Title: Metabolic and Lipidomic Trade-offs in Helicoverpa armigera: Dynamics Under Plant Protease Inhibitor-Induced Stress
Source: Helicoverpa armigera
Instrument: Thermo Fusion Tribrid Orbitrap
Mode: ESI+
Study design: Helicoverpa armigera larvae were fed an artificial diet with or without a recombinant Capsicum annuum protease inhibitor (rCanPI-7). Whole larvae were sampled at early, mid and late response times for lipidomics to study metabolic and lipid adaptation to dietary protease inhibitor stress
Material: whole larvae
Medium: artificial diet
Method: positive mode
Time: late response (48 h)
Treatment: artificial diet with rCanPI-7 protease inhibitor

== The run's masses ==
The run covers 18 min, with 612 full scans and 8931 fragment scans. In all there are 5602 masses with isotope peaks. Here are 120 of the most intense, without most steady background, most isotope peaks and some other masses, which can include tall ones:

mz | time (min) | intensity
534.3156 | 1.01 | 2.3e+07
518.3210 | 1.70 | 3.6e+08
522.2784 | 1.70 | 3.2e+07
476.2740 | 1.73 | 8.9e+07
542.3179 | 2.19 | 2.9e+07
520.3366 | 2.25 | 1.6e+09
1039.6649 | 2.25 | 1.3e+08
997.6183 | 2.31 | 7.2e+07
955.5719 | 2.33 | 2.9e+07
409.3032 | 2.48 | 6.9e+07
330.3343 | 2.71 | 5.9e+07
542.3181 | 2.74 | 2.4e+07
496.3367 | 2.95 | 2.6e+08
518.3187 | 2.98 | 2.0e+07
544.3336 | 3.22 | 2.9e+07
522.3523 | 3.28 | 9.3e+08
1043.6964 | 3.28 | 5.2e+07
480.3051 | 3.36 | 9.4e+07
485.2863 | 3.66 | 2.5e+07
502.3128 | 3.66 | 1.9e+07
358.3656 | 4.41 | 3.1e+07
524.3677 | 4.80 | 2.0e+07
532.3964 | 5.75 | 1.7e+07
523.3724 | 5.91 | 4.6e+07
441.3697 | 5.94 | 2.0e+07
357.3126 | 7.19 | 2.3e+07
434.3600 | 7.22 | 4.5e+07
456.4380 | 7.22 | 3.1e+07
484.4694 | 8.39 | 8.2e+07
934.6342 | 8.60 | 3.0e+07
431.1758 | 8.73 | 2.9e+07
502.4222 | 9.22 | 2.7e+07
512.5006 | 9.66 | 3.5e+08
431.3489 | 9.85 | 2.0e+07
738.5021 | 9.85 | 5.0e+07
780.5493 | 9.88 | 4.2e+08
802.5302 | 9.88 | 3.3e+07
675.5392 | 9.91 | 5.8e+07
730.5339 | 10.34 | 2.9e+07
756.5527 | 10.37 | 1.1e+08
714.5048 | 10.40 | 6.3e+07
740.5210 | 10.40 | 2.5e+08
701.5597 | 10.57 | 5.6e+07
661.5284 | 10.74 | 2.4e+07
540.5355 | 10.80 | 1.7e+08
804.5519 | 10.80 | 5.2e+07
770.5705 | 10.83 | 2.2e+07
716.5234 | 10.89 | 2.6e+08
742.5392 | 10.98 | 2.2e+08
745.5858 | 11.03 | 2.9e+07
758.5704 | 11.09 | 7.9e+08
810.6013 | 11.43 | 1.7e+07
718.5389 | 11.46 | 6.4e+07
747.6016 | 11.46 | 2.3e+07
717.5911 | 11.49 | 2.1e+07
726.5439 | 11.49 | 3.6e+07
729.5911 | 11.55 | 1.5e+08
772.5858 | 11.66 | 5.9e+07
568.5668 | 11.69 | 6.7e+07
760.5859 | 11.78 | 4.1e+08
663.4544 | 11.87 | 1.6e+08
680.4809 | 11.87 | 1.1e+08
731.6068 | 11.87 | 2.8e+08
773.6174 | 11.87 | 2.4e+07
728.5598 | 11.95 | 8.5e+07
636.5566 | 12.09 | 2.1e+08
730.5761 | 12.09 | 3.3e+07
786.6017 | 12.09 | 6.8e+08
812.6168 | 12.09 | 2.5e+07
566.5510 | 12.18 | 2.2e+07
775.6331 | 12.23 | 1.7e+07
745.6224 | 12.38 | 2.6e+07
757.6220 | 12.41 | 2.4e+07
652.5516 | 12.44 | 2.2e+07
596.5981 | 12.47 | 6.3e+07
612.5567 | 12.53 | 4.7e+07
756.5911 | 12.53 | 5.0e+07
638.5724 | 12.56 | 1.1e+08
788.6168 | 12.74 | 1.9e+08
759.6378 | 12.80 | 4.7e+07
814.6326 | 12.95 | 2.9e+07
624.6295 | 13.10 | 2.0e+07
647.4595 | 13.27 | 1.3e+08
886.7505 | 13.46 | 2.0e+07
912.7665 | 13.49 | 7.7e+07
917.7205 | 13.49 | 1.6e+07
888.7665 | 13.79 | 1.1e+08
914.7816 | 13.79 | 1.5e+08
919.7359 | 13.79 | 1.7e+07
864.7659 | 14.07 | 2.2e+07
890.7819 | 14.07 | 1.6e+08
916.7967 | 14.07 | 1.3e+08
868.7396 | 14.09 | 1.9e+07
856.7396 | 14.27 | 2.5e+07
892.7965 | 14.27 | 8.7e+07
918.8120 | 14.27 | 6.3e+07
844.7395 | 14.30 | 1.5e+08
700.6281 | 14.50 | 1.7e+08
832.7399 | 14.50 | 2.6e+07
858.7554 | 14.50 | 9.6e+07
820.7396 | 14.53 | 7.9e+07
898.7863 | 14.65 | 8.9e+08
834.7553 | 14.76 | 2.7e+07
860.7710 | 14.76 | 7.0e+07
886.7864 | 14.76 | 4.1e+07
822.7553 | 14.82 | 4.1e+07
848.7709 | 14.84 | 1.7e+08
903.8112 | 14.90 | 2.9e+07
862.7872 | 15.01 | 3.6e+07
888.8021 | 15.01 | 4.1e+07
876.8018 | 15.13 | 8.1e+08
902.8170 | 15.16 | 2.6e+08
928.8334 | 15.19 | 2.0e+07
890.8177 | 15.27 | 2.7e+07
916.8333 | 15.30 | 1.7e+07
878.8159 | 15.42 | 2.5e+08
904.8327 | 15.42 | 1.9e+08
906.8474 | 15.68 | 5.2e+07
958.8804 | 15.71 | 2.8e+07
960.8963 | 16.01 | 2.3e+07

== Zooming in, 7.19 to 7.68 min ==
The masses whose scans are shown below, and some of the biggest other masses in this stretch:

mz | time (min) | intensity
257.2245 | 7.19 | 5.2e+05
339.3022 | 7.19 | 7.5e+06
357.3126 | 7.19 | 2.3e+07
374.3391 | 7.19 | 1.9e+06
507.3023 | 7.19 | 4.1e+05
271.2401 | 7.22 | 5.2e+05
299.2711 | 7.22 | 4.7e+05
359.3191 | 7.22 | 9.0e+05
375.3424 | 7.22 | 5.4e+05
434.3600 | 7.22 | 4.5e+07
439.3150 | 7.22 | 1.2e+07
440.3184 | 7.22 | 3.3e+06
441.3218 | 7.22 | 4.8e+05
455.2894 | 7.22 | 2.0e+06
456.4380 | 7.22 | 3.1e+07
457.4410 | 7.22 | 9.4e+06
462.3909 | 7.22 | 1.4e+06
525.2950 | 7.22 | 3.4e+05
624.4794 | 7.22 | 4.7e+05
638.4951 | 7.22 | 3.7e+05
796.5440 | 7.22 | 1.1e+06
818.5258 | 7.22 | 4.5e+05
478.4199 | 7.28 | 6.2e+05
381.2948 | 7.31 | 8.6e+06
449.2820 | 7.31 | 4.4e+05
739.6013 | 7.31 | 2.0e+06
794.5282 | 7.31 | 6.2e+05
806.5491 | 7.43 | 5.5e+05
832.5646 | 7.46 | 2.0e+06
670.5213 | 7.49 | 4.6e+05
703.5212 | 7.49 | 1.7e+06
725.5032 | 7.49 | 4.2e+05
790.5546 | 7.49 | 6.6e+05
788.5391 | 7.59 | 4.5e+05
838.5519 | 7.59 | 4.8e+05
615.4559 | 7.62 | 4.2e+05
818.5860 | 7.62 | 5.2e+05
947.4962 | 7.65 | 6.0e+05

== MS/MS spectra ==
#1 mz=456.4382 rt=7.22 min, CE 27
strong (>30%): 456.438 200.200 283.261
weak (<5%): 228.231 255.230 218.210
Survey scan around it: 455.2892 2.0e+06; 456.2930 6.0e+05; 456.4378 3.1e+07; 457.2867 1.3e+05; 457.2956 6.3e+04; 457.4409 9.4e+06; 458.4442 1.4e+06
Best ion formula, uncertain: C28H58NO3+. This scan alone may not settle the call.
Peak formulas, by exact mass:
- 200.200 = C12H26NO+
- 228.231 = C14H30NO+
- 255.230 = C16H31O2+
- 283.261 = C18H35O2+
- 456.438 = C28H58NO3+ precursor

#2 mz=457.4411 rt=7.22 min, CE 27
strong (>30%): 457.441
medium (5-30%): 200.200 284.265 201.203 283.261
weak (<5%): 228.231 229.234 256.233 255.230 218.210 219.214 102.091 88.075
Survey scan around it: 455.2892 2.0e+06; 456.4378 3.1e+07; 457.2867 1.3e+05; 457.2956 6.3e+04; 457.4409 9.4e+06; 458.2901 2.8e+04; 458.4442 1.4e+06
Best ion formula, uncertain: C28H58NO3+. What was isolated is the M+1 isotope of that ion.

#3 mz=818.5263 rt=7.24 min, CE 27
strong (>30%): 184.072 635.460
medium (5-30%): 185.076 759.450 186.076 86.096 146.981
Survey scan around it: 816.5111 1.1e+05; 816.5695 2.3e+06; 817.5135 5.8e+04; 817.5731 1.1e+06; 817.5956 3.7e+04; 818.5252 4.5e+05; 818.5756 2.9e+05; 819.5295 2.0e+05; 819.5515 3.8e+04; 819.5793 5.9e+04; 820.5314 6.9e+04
Best ion formula, uncertain: C44H78NNaO9P+. This scan alone may not settle the call.
Peak formulas, by exact mass:
- 86.096 = C5H12N+
- 146.981 = C2H5NaO4P+
- 759.450 = C41H69NaO9P+ (C3H9N lost)

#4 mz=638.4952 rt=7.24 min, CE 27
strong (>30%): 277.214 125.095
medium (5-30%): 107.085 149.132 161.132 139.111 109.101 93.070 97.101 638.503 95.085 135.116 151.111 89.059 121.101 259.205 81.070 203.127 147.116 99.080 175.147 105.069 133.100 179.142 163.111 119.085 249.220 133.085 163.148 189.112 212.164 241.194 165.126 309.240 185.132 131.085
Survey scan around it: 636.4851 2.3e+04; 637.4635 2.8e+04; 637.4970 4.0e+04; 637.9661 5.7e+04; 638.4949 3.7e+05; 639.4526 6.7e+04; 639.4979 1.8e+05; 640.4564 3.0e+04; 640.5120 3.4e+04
C37H68NO7+; most likely C37H64O7 as [M+NH4]+. No structure assigned.
Peak formulas, by exact mass:
- 81.070 = C6H9+
- 93.070 = C7H9+
- 95.085 = C7H11+
- 97.101 = C7H13+
- 99.080 = C6H11O+
- 105.069 = C8H9+
- 107.085 = C8H11+
- 109.101 = C8H13+
- 119.085 = C9H11+
- 121.101 = C9H13+
- 125.095 = C8H13O+
- 131.085 = C10H11+
- 133.100 = C10H13+
- 135.116 = C10H15+
- 139.111 = C9H15O+
- 147.116 = C11H15+
- 149.132 = C11H17+
- 151.111 = C10H15O+
- 161.132 = C12H17+
- 163.111 = C11H15O+
- 163.148 = C12H19+
- 165.126 = C11H17O+
- 175.147 = C13H19+
- 179.142 = C12H19O+
- 185.132 = C14H17+
- 189.112 = C9H17O4+
- 203.127 = C10H19O4+
- 212.164 = C12H22NO2+
- 241.194 = C18H25+
- 249.220 = C17H29O+
- 259.205 = C18H27O+
- 277.214 = C18H29O2+
- 309.240 = C19H33O3+
Structure candidates for C37H64O7 [M+NH4]+, most likely first:
- CCCCCC1OC1CC=CCCCCCCCC(=O)OCOC(=O)CCCCCCCC1OC1CC1OC1CCCCC (in silico) (0.13)
- CCCCCC=CCC1OC1CCCCCCCC(=O)OCOC(=O)CCCCCCCC1OC1CC1OC1CCCCC (in silico) (0.05)
- something else (0.82)

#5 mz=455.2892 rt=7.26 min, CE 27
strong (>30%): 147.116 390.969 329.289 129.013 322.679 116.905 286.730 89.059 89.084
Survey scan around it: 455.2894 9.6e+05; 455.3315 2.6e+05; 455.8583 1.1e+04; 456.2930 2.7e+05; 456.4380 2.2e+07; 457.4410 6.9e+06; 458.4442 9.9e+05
The ion is C27H44KO3+. This ion alone may not settle the call.

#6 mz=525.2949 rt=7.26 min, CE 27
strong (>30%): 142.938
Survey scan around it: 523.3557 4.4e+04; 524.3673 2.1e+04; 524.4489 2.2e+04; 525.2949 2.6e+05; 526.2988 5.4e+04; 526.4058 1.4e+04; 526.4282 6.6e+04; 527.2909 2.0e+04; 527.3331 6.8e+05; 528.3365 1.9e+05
The ion is C26H47NaO7P+. This ion alone may not settle the call. Much of the strong signal is not assigned to this ion.

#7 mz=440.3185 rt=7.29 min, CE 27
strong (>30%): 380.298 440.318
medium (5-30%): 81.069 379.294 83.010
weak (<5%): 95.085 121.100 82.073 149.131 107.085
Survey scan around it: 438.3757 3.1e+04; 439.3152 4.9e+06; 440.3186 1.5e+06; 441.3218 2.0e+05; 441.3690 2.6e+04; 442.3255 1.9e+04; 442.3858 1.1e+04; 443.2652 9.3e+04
The ion is C27H44NaO3+. What was isolated is the M+1 isotope of that ion.

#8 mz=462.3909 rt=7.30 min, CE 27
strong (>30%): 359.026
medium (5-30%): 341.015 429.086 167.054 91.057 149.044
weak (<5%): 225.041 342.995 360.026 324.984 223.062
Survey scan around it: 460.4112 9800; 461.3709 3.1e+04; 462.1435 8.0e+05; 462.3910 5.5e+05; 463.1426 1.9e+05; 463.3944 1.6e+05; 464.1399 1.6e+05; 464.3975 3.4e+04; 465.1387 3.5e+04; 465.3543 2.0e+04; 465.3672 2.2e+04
Reads as siloxane background ion. The spectrum may be mixed.

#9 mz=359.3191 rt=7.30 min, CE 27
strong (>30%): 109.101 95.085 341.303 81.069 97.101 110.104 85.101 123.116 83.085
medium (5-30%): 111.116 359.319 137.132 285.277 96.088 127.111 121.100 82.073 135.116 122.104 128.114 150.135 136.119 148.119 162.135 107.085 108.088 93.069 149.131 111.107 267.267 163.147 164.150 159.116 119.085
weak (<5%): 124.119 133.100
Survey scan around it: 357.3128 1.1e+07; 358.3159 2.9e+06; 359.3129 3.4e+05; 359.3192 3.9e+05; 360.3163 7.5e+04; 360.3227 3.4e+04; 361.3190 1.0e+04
Likely the lipid MG 18:0 (C21H42O4, [M+H]+). This scan alone may not settle the call.
Peak formulas, by exact mass:
- 81.069 = C6H9+
- 83.085 = C6H11+
- 85.101 = C6H13+
- 93.069 = C7H9+
- 95.085 = C7H11+
- 97.101 = C7H13+
- 107.085 = C8H11+
- 109.101 = C8H13+
- 111.116 = C8H15+
- 119.085 = C9H11+
- 121.100 = C9H13+
- 123.116 = C9H15+
- 127.111 = C8H15O+
- 133.100 = C10H13+
- 135.116 = C10H15+
- 137.132 = C10H17+
- 149.131 = C11H17+
- 159.116 = C12H15+
- 163.147 = C12H19+
- 267.267 = C18H35O+ (C3H8O3 lost)
- 285.277 = C18H37O2+ (C3H6O2 lost)
- 341.303 = C21H41O3+ (H2O lost)

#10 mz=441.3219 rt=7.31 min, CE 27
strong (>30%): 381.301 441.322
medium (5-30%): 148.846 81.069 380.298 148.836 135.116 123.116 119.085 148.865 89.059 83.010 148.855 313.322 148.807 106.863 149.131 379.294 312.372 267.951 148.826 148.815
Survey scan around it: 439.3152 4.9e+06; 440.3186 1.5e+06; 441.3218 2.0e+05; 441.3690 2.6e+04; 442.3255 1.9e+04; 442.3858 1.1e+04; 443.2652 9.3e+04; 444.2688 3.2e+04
Mass differences fit C2H4O2 to 381.301. Fragments with one fitting formula: 135.116 C10H15+, 89.059 C4H9O2+. Formula: undetermined. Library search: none.

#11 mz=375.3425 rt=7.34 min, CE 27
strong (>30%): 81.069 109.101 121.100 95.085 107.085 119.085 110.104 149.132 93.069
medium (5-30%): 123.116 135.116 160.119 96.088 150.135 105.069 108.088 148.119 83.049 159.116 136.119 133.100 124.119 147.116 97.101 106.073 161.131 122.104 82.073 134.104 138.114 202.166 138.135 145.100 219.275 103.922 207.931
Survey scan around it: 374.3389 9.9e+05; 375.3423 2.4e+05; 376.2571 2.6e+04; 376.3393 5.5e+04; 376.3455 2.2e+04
The ion is C25H44NO+. What was isolated is the M+1 isotope of that ion.

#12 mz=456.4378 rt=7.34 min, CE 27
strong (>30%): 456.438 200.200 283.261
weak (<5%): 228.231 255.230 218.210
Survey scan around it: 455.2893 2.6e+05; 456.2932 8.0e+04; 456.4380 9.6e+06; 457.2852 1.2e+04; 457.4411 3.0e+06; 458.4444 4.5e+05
Ranked ion formulas (unconfirmed): C28H58NO3+ 0.63. If right, neutral C28H57NO3, [M+H]+. Assuming C28H58NO3+: assigned ions: 283.261 C18H35O2+, 255.230 C16H31O2+, 228.231 C14H30NO+, 218.210 C12H28NO2+, 200.200 C12H26NO+. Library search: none.

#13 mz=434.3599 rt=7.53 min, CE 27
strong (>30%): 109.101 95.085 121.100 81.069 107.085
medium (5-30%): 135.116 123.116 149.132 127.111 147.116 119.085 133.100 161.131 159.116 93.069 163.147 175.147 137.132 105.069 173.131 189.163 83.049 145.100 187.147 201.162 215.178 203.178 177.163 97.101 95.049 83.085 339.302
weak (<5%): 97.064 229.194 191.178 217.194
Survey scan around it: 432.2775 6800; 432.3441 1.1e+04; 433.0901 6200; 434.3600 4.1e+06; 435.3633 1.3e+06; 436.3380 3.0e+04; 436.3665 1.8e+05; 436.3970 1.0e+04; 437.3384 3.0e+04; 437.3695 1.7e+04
This mass peaks at the same time as that of scan 5, and the two masses fit one molecule, C27H44O3, as [M+K]+ there and [M+NH4]+ here. The ion is then C27H48NO3+.
Peak formulas, by exact mass:
- 81.069 = C6H9+
- 83.049 = C5H7O+
- 83.085 = C6H11+
- 93.069 = C7H9+
- 95.049 = C6H7O+
- 95.085 = C7H11+
- 97.064 = C6H9O+
- 97.101 = C7H13+
- 105.069 = C8H9+
- 107.085 = C8H11+
- 109.101 = C8H13+
- 119.085 = C9H11+
- 121.100 = C9H13+
- 123.116 = C9H15+
- 127.111 = C8H15O+
- 133.100 = C10H13+
- 135.116 = C10H15+
- 137.132 = C10H17+
- 145.100 = C11H13+
- 147.116 = C11H15+
- 149.132 = C11H17+
- 159.116 = C12H15+
- 161.131 = C12H17+
- 163.147 = C12H19+
- 173.131 = C13H17+
- 175.147 = C13H19+
- 177.163 = C13H21+
- 187.147 = C14H19+
- 189.163 = C14H21+
- 191.178 = C14H23+
- 201.162 = C15H21+
- 203.178 = C15H23+
- 215.178 = C16H23+
- 229.194 = C17H25+
- 339.302 = C25H39+
Structure candidates for C27H44O3 [M+NH4]+, most likely first:
- Secalciferol, C=C1CCC(O)CC1=CC=C1CCCC2(C)C1CCC2C(C)CCC(O)C(C)(C)O (0.11)
- something else (0.89)

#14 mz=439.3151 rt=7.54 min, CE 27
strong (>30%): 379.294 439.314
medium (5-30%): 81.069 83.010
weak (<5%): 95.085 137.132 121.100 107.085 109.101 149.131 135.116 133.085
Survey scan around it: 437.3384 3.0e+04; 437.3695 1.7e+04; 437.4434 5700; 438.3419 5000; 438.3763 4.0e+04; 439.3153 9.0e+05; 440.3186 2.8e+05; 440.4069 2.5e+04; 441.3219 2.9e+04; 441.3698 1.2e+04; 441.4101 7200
Comes out with scan 13, and the two masses fit one molecule, C27H44O3, as [M+NH4]+ there and [M+Na]+ here. That would make the ion C27H44NaO3+.
Peak formulas, by exact mass:
- 81.069 = C6H9+
- 83.010 = C2H4NaO2+
- 95.085 = C7H11+
- 137.132 = C10H17+
- 379.294 = C25H40NaO+ (C2H4O2 lost)
- 439.314 = C27H44NaO3+ precursor
Structure candidates for C27H44O3 [M+Na]+, most likely first:
- CC(=O)OCC=C(C)CCC=C(C)CCC(=O)C(C)CCC=C(C)CCC=C(C)C (0.20)
- CC(=O)OCC=C(C)CCC=C(C)C(O)CC=C(C)CCC=C(C)CCC=C(C)C (0.05)
- something else (0.75)

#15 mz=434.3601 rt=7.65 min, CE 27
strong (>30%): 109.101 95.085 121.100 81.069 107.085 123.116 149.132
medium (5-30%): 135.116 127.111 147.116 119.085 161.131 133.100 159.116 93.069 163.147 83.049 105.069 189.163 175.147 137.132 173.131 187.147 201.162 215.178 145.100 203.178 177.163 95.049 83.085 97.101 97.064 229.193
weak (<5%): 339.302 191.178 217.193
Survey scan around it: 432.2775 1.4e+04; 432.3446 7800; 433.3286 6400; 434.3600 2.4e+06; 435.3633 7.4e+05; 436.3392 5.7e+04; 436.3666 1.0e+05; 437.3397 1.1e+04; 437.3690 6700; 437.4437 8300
This mass peaks at the same time as that of scan 5, and together they fit one molecule, C27H44O3, as [M+K]+ there and [M+NH4]+ here. The ion is then C27H48NO3+.
Peak formulas, by exact mass:
- 81.069 = C6H9+
- 83.049 = C5H7O+
- 83.085 = C6H11+
- 93.069 = C7H9+
- 95.049 = C6H7O+
- 95.085 = C7H11+
- 97.064 = C6H9O+
- 97.101 = C7H13+
- 105.069 = C8H9+
- 107.085 = C8H11+
- 109.101 = C8H13+
- 119.085 = C9H11+
- 121.100 = C9H13+
- 123.116 = C9H15+
- 127.111 = C8H15O+
- 133.100 = C10H13+
- 135.116 = C10H15+
- 137.132 = C10H17+
- 145.100 = C11H13+
- 147.116 = C11H15+
- 149.132 = C11H17+
- 159.116 = C12H15+
- 161.131 = C12H17+
- 163.147 = C12H19+
- 173.131 = C13H17+
- 175.147 = C13H19+
- 177.163 = C13H21+
- 187.147 = C14H19+
- 189.163 = C14H21+
- 201.162 = C15H21+
- 203.178 = C15H23+
- 215.178 = C16H23+
- 229.193 = C17H25+
- 339.302 = C25H39+
Structure candidates for C27H44O3 [M+NH4]+, most likely first:
- Secalciferol, C=C1CCC(O)CC1=CC=C1CCCC2(C)C1CCC2C(C)CCC(O)C(C)(C)O (0.11)
- something else (0.89)

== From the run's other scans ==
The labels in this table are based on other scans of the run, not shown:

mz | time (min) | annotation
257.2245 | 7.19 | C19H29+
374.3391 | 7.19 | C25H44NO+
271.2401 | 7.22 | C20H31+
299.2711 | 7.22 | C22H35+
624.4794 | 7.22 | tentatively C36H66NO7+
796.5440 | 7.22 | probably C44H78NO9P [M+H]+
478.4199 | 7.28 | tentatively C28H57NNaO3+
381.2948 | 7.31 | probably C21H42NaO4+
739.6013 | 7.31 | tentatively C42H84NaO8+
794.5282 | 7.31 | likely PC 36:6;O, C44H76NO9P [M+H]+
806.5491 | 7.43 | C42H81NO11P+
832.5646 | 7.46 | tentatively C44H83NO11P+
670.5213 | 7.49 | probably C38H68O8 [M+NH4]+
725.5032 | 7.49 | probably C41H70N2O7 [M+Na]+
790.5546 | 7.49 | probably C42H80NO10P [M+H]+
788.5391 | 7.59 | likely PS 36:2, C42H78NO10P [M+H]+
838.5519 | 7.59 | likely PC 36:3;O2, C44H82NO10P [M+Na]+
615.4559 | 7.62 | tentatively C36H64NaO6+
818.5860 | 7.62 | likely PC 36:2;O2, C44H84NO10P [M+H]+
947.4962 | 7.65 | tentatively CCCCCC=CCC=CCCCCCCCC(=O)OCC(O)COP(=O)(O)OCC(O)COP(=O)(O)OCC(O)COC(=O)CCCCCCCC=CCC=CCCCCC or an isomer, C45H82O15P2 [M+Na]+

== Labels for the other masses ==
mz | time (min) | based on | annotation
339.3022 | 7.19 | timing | probably [M+H-H2O]+ of the molecule that gives 374.3391 (C25H40O)
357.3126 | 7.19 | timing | probably [M+H]+ of the molecule that gives 374.3391 (C25H40O)
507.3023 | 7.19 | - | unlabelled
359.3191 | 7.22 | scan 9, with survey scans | probably an isotope peak of 357.3126, and not the ion that its scan alone suggests
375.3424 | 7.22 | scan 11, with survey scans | probably an isotope peak of 374.3391
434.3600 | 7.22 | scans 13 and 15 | probably C27H44O3 [M+NH4]+
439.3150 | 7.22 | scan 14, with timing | probably [M+Na]+ of the molecule that gives 434.3600 (C27H44O3)
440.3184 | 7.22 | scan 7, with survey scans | probably an isotope peak of 439.3150
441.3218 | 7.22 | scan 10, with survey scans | probably an isotope peak of 439.3150
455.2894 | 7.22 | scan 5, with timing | probably [M+K]+ of the molecule that gives 434.3600 (C27H44O3)
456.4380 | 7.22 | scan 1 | tentatively C28H58NO3+
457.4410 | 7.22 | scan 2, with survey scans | probably an isotope peak of 456.4380
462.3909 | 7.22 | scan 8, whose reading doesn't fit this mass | unlabelled
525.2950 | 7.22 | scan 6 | probably C26H47NaO7P+ (the spectrum may be mixed)
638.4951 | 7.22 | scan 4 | probably C37H64O7 [M+NH4]+
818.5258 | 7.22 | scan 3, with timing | probably [M+Na]+ of the molecule that gives 796.5440 (C44H78NO9P)
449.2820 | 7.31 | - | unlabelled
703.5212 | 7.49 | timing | probably [M+H]+ of the molecule that gives 725.5032 (C41H70N2O7)

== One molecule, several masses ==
- At 7.19 min, 3 masses probably come from one molecule, C25H40O: 374.3391 [M+NH4]+, 357.3126 [M+H]+ and 339.3022 [M+H-H2O]+.
- At 7.22 min, 3 masses probably come from one molecule, C27H44O3: 434.3600 [M+NH4]+, 439.3150 [M+Na]+ and 455.2894 [M+K]+.
- At 7.22 min, 2 masses probably come from one molecule, C44H78NO9P: 796.5440 [M+H]+ and 818.5258 [M+Na]+.
- At 7.49 min, 2 masses probably come from one molecule, C41H70N2O7: 725.5032 [M+Na]+ and 703.5212 [M+H]+.